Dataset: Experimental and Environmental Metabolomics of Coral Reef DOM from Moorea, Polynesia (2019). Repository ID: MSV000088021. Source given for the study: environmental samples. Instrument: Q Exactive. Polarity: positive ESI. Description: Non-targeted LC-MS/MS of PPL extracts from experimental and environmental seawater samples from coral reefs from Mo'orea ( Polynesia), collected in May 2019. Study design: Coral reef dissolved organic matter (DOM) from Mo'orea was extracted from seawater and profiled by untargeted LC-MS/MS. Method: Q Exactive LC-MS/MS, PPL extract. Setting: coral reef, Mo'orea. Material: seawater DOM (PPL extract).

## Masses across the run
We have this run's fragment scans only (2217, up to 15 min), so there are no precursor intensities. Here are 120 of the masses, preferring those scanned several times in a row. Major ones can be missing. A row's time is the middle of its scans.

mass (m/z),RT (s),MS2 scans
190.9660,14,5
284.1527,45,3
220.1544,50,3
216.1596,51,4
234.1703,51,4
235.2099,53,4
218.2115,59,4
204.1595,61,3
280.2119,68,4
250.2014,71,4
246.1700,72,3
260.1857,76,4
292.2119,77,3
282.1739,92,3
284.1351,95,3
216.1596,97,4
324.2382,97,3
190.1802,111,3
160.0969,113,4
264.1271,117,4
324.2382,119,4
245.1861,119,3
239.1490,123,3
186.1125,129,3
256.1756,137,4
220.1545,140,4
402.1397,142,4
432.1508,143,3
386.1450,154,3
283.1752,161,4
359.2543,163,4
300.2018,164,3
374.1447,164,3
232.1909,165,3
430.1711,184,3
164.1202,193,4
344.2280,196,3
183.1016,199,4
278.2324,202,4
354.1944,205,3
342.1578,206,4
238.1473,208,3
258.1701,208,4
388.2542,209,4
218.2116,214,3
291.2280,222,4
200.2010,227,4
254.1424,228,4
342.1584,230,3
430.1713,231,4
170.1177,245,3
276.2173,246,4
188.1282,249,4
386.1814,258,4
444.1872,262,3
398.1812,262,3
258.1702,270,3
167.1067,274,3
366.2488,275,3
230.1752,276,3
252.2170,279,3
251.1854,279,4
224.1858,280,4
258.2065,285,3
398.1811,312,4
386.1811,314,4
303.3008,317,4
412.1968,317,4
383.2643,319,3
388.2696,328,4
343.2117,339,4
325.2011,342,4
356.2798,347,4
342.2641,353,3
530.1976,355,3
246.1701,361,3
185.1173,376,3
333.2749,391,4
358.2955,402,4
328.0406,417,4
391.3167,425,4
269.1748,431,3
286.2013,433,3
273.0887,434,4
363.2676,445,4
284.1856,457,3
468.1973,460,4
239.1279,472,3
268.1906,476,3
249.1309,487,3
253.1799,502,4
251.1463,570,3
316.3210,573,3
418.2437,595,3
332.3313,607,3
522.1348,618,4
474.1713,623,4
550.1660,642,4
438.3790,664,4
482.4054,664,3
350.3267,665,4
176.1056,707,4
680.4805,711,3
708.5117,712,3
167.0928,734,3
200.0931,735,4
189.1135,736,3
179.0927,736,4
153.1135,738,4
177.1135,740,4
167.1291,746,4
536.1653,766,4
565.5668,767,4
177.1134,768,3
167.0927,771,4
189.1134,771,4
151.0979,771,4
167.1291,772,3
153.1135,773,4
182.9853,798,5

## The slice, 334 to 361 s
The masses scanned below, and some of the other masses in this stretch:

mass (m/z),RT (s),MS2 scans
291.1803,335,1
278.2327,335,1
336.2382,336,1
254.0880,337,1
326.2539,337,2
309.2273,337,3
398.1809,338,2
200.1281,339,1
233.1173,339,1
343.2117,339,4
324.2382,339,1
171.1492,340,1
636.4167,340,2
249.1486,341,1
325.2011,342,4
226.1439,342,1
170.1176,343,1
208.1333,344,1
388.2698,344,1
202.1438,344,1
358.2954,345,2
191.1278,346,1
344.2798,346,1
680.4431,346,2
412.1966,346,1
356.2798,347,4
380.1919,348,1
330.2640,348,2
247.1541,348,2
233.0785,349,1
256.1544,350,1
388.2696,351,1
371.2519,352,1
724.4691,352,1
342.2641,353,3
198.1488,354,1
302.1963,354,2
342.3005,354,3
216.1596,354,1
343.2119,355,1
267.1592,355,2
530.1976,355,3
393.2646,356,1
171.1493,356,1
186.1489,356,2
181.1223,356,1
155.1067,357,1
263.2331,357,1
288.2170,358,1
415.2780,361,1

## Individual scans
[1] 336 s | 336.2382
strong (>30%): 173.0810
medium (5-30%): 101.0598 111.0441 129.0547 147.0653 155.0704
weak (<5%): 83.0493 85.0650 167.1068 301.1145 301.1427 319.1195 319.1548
Fragments: 173.0810 C8H13O4+, 147.0653 C6H11O4+, 129.0547 C6H9O3+, 111.0441 C6H7O2+. C16H34NO6+; most likely C16H30O6 as [M+NH4]+. No structure assigned.

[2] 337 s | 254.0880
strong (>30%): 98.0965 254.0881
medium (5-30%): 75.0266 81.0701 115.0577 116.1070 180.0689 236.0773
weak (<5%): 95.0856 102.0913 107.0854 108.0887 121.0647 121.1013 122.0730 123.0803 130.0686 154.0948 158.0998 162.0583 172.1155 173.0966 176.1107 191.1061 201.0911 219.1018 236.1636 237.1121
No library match. Tentative formulas, best first: C9H20NO3S2+, score 0.24. Mass differences fit H2O to 236.0773. Low-mass fragments fit 102.0913 C5H12NO+.

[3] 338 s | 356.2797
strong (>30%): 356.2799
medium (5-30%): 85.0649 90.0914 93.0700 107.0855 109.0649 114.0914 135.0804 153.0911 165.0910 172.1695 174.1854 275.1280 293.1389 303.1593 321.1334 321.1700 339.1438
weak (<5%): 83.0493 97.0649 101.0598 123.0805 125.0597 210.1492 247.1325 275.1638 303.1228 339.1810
Tentative composition C20H38NO4+.

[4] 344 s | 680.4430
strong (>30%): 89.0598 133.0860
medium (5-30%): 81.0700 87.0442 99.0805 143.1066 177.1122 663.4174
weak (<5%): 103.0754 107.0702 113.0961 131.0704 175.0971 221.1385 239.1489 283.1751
Assigned ions: 133.0860 C6H13O3+, 99.0805 C6H11O+, 89.0598 C4H9O2+, 87.0442 C4H7O2+. C30H66NO15+; most likely C30H62O15 as [M+NH4]+. No structure assigned. Class: Organooxygen compounds.
Chance of each structure for C30H62O15 [M+NH4]+: CCOCCOCCOCCOCCOCCOCCOCCOCCOCCOCCOCCOCCOCCOCCO 0.43; OCCOCCOCCOCCOCCOCCOCCCCOCCOCCOCCOCCOCCOCCOCCO 0.17; other 0.40

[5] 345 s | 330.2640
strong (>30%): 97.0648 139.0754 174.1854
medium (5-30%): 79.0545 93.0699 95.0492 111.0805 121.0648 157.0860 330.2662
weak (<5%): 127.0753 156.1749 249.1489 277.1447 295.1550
Tentative composition C18H36NO4+.

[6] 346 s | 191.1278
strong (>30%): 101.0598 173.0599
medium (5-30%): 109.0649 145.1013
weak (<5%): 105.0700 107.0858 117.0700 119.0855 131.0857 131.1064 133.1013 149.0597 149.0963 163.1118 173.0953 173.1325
C9H19O4+; most likely C9H18O4 as [M+H]+. No structure assigned.
Chance of each structure for C9H18O4 [M+H]+: 1-(1-methoxypropan-2-yloxy)propan-2-yl acetate, COCC(C)OCC(C)OC(C)=O 0.11; other 0.89

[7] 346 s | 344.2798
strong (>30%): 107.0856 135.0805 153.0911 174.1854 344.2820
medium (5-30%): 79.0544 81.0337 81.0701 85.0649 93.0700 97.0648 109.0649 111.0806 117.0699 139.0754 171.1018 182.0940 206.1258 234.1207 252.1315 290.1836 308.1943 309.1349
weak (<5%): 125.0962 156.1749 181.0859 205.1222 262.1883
Fragments: 174.1854 C10H24NO+, 153.0911 C9H13O2+, 107.0856 C8H11+. Tentative composition C19H38NO4+.

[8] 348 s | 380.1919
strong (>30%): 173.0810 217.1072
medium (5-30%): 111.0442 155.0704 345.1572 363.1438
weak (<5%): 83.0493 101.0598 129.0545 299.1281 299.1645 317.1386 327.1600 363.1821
Assigned ions: 217.1072 C10H17O5+, 173.0810 C8H13O4+, 155.0704 C8H11O3+. [M+NH4]+ of C16H26O9, probably O=C(O)CCCCC(=O)OCCOCCOC(=O)CCCCC(=O)O. Class: Carboxylic acids and derivatives.
Chance of each structure for C16H26O9 [M+NH4]+: O=C(O)CCCCC(=O)OCCOCCOC(=O)CCCCC(=O)O 0.78; other 0.22

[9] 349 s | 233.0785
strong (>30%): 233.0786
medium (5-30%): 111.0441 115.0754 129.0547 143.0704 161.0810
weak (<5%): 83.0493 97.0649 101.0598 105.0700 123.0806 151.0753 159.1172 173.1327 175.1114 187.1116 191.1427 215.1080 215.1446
Fragment formulas: 161.0810 C7H13O4+, 143.0704 C7H11O3+, 115.0754 C6H11O2+, 111.0441 C6H7O2+. Tentative composition C11H14NaO4+.

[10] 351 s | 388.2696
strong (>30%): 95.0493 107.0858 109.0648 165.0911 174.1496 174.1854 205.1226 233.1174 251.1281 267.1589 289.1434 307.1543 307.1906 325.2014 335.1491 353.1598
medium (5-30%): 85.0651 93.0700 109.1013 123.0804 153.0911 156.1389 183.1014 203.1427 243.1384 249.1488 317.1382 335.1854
Composition C20H38NO6+; not identified further. This scan alone may not settle the call.

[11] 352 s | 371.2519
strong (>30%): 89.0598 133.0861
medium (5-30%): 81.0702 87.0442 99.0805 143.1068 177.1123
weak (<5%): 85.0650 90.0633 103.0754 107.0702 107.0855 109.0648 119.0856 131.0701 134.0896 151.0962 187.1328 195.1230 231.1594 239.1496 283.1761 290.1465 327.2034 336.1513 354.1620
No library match. No confident formula. Low-mass fragments fit 133.0861 C6H13O3+, 99.0805 C6H11O+, 89.0598 C4H9O2+, 87.0442 C4H7O2+, 81.0702 C6H9+.

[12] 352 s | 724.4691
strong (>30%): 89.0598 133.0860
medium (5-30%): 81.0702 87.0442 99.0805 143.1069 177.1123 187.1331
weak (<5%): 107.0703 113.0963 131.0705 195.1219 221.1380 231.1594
Peaks explained: 133.0860 C6H13O3+, 89.0598 C4H9O2+, 87.0442 C4H7O2+. Tentative composition C32H70NO16+.
Chance of each structure for C32H66O16 [M+NH4]+: OCCOCCOCCOCCOCCOCCOCCOCCCCOCCOCCOCCOCCOCCOCCOCCO (in silico) 0.11; CCOCCOCCOCCOCCOCCOCCOCCOCCOCCOCCOCCOCCOCCOCCOCCO 0.04; other 0.85

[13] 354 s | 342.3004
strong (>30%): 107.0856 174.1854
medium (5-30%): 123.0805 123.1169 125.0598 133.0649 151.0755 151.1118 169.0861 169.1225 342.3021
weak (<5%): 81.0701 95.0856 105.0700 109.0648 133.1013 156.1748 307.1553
Assigned product ions: 174.1854 C10H24NO+, 151.0755 C9H11O2+, 107.0856 C8H11+. Formula only (level 4): C20H39NO3, [M+H]+.

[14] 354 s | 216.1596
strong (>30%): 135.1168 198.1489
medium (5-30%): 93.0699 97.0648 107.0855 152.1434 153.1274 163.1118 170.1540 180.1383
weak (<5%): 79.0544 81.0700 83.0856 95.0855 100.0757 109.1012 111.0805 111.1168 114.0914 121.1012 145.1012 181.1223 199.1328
Peaks explained: 198.1489 C11H20NO2+, 180.1383 C11H18NO+, 152.1434 C10H18N+, 135.1168 C10H15+. Level 3: related to the [M+H]+ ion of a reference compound, CCCC(C)CC(CN)CC(=O)O, with +CO (+27.9949 Da). Ion C11H22NO3+, neutral C11H21NO3. The formula is firmer than the structure.

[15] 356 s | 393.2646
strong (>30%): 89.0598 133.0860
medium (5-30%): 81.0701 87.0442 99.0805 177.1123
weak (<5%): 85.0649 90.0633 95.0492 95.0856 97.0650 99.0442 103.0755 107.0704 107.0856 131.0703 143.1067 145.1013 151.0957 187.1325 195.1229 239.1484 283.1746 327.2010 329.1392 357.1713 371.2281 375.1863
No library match. Tentative formulas, best first: C23H37O5+, score 0.33. Low-mass fragments fit 133.0860 C6H13O3+, 99.0805 C6H11O+, 89.0598 C4H9O2+, 87.0442 C4H7O2+, 81.0701 C6H9+.

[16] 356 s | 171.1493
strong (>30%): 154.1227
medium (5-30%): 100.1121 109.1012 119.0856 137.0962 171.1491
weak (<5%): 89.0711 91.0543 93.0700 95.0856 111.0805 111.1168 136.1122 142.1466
C9H19N2O+; most likely C9H18N2O as [M+H]+. No structure assigned.
Chance of each structure for C9H18N2O [M+H]+: 2-[1-(aminomethyl)cyclohexyl]acetamide, NCC1(CC(N)=O)CCCCC1 0.18; 7-(3-aminopropyl)azepan-2-one, NCCCC1CCCCC(=O)N1 0.03; other 0.79

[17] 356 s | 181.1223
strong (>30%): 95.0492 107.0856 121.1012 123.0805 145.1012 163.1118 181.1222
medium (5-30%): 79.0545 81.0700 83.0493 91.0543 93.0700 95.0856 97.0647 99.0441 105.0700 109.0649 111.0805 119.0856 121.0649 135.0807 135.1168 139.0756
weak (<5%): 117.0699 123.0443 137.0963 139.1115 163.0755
Assigned product ions: 163.1118 C11H15O+, 145.1012 C11H13+, 123.0805 C8H11O+, 121.1012 C9H13+, 107.0856 C8H11+, 95.0492 C6H7O+. Composition C11H17O2+; not identified further.

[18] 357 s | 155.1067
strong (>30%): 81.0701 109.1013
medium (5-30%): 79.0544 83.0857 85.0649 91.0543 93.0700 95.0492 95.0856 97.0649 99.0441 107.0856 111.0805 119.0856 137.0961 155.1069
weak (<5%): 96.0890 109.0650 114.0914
Fragment formulas: 109.1013 C8H13+, 99.0441 C5H7O2+, 95.0856 C7H11+, 91.0543 C7H7+, 83.0857 C6H11+, 81.0701 C6H9+. Composition C9H15O2+; not identified further.

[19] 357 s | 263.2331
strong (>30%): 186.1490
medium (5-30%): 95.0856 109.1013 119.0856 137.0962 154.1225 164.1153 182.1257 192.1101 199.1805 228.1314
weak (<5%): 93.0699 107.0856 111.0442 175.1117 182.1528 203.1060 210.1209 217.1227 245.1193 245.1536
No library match. Tentative formulas, best first: C13H31N2O3+, score 0.18.

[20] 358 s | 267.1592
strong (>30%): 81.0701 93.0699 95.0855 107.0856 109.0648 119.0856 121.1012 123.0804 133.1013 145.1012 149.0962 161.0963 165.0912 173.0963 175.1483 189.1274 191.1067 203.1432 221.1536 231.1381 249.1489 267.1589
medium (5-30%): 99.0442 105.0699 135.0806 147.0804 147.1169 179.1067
Fragments: 249.1489 C15H21O3+, 203.1432 C14H19O+. Composition C15H23O4+; not identified further. Class: Prenol lipids.

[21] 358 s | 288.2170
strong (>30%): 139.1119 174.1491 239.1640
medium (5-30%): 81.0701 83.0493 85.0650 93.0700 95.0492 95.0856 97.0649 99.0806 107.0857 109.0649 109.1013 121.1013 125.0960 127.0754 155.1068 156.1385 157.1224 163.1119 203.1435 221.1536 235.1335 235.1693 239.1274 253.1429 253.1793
Peaks explained: 174.1491 C9H20NO2+, 139.1119 C9H15O+. Composition C15H30NO4+; not identified further.

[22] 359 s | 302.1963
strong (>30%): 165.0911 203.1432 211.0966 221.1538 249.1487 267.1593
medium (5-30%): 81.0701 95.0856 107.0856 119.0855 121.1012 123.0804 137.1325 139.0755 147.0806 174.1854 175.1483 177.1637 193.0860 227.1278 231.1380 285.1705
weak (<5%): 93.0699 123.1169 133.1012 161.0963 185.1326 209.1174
C15H28NO5+; most likely C15H24O5 as [M+NH4]+. No structure assigned.

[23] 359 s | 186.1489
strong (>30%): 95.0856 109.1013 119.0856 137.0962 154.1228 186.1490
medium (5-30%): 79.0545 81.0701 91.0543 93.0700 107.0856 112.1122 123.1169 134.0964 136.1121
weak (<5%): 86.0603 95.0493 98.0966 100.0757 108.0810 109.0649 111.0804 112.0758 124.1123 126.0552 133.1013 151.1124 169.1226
Fragment formulas: 137.0962 C9H13O+, 109.1013 C8H13+, 95.0856 C7H11+. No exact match. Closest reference: gabapentin, NCC1(CC(=O)O)CCCCC1 ([M+H]+ 172.1332), shifted by +14.0157 (+CH2). So [M+H]+ of C10H19NO2. The scaffold is a hypothesis.

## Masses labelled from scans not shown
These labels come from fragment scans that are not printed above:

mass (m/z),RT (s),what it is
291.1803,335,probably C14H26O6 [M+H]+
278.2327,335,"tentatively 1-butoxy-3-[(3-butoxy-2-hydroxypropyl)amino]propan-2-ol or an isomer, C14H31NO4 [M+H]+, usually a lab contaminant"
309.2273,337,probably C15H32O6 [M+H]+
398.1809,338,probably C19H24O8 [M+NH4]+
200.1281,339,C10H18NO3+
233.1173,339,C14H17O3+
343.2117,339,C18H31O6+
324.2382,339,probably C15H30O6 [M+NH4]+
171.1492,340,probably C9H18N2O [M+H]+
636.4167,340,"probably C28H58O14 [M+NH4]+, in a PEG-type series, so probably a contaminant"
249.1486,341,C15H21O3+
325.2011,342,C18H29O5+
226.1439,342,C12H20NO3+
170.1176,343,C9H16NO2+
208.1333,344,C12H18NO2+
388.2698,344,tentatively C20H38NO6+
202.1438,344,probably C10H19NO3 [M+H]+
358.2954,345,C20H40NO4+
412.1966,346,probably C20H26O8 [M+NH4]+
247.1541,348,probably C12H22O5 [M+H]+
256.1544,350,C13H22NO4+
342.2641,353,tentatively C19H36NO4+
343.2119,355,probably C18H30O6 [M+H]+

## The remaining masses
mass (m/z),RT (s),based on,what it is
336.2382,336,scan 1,probably C16H30O6 [M+NH4]+
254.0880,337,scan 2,unassigned
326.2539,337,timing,probably [M+NH4]+ of the molecule that gives 309.2273 (C15H32O6)
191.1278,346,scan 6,probably C9H18O4 [M+H]+
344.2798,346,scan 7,tentatively C19H38NO4+
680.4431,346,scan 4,"probably C30H62O15 [M+NH4]+, in a PEG-type series, so probably a contaminant"
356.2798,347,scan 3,tentatively C20H38NO4+
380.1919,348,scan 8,"likely O=C(O)CCCCC(=O)OCCOCCOC(=O)CCCCC(=O)O, C16H26O9 [M+NH4]+, usually a lab contaminant"
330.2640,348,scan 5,tentatively C18H36NO4+
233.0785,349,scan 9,tentatively C11H14NaO4+
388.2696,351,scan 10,probably C20H38NO6+
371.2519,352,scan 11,unassigned
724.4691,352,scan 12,"tentatively C32H70NO16+, in a PEG-type series, so probably a contaminant"
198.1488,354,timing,probably [M+H-H2O]+ of the molecule that gives 216.1596 (C11H21NO3)
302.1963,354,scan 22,probably C15H24O5 [M+NH4]+
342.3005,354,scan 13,probably C20H39NO3 [M+H]+
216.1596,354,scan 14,probably C11H21NO3 [M+H]+
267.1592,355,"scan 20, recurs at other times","C15H23O4+ (perhaps background, or a peak's tail)"
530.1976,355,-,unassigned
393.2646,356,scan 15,unassigned
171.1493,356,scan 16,probably C9H18N2O [M+H]+
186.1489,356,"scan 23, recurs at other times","probably C10H19NO2 [M+H]+ (perhaps background, or a peak's tail)"
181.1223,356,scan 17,C11H17O2+
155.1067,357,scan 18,C9H15O2+
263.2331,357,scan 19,unassigned
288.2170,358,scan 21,C15H30NO4+
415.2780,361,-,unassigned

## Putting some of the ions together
- At 337 s, 2 masses probably come from one molecule, C15H32O6: 309.2273 [M+H]+ and 326.2539 [M+NH4]+.
- At 354 s, 2 masses probably come from one molecule, C11H21NO3: 216.1596 [M+H]+ and 198.1488 [M+H-H2O]+.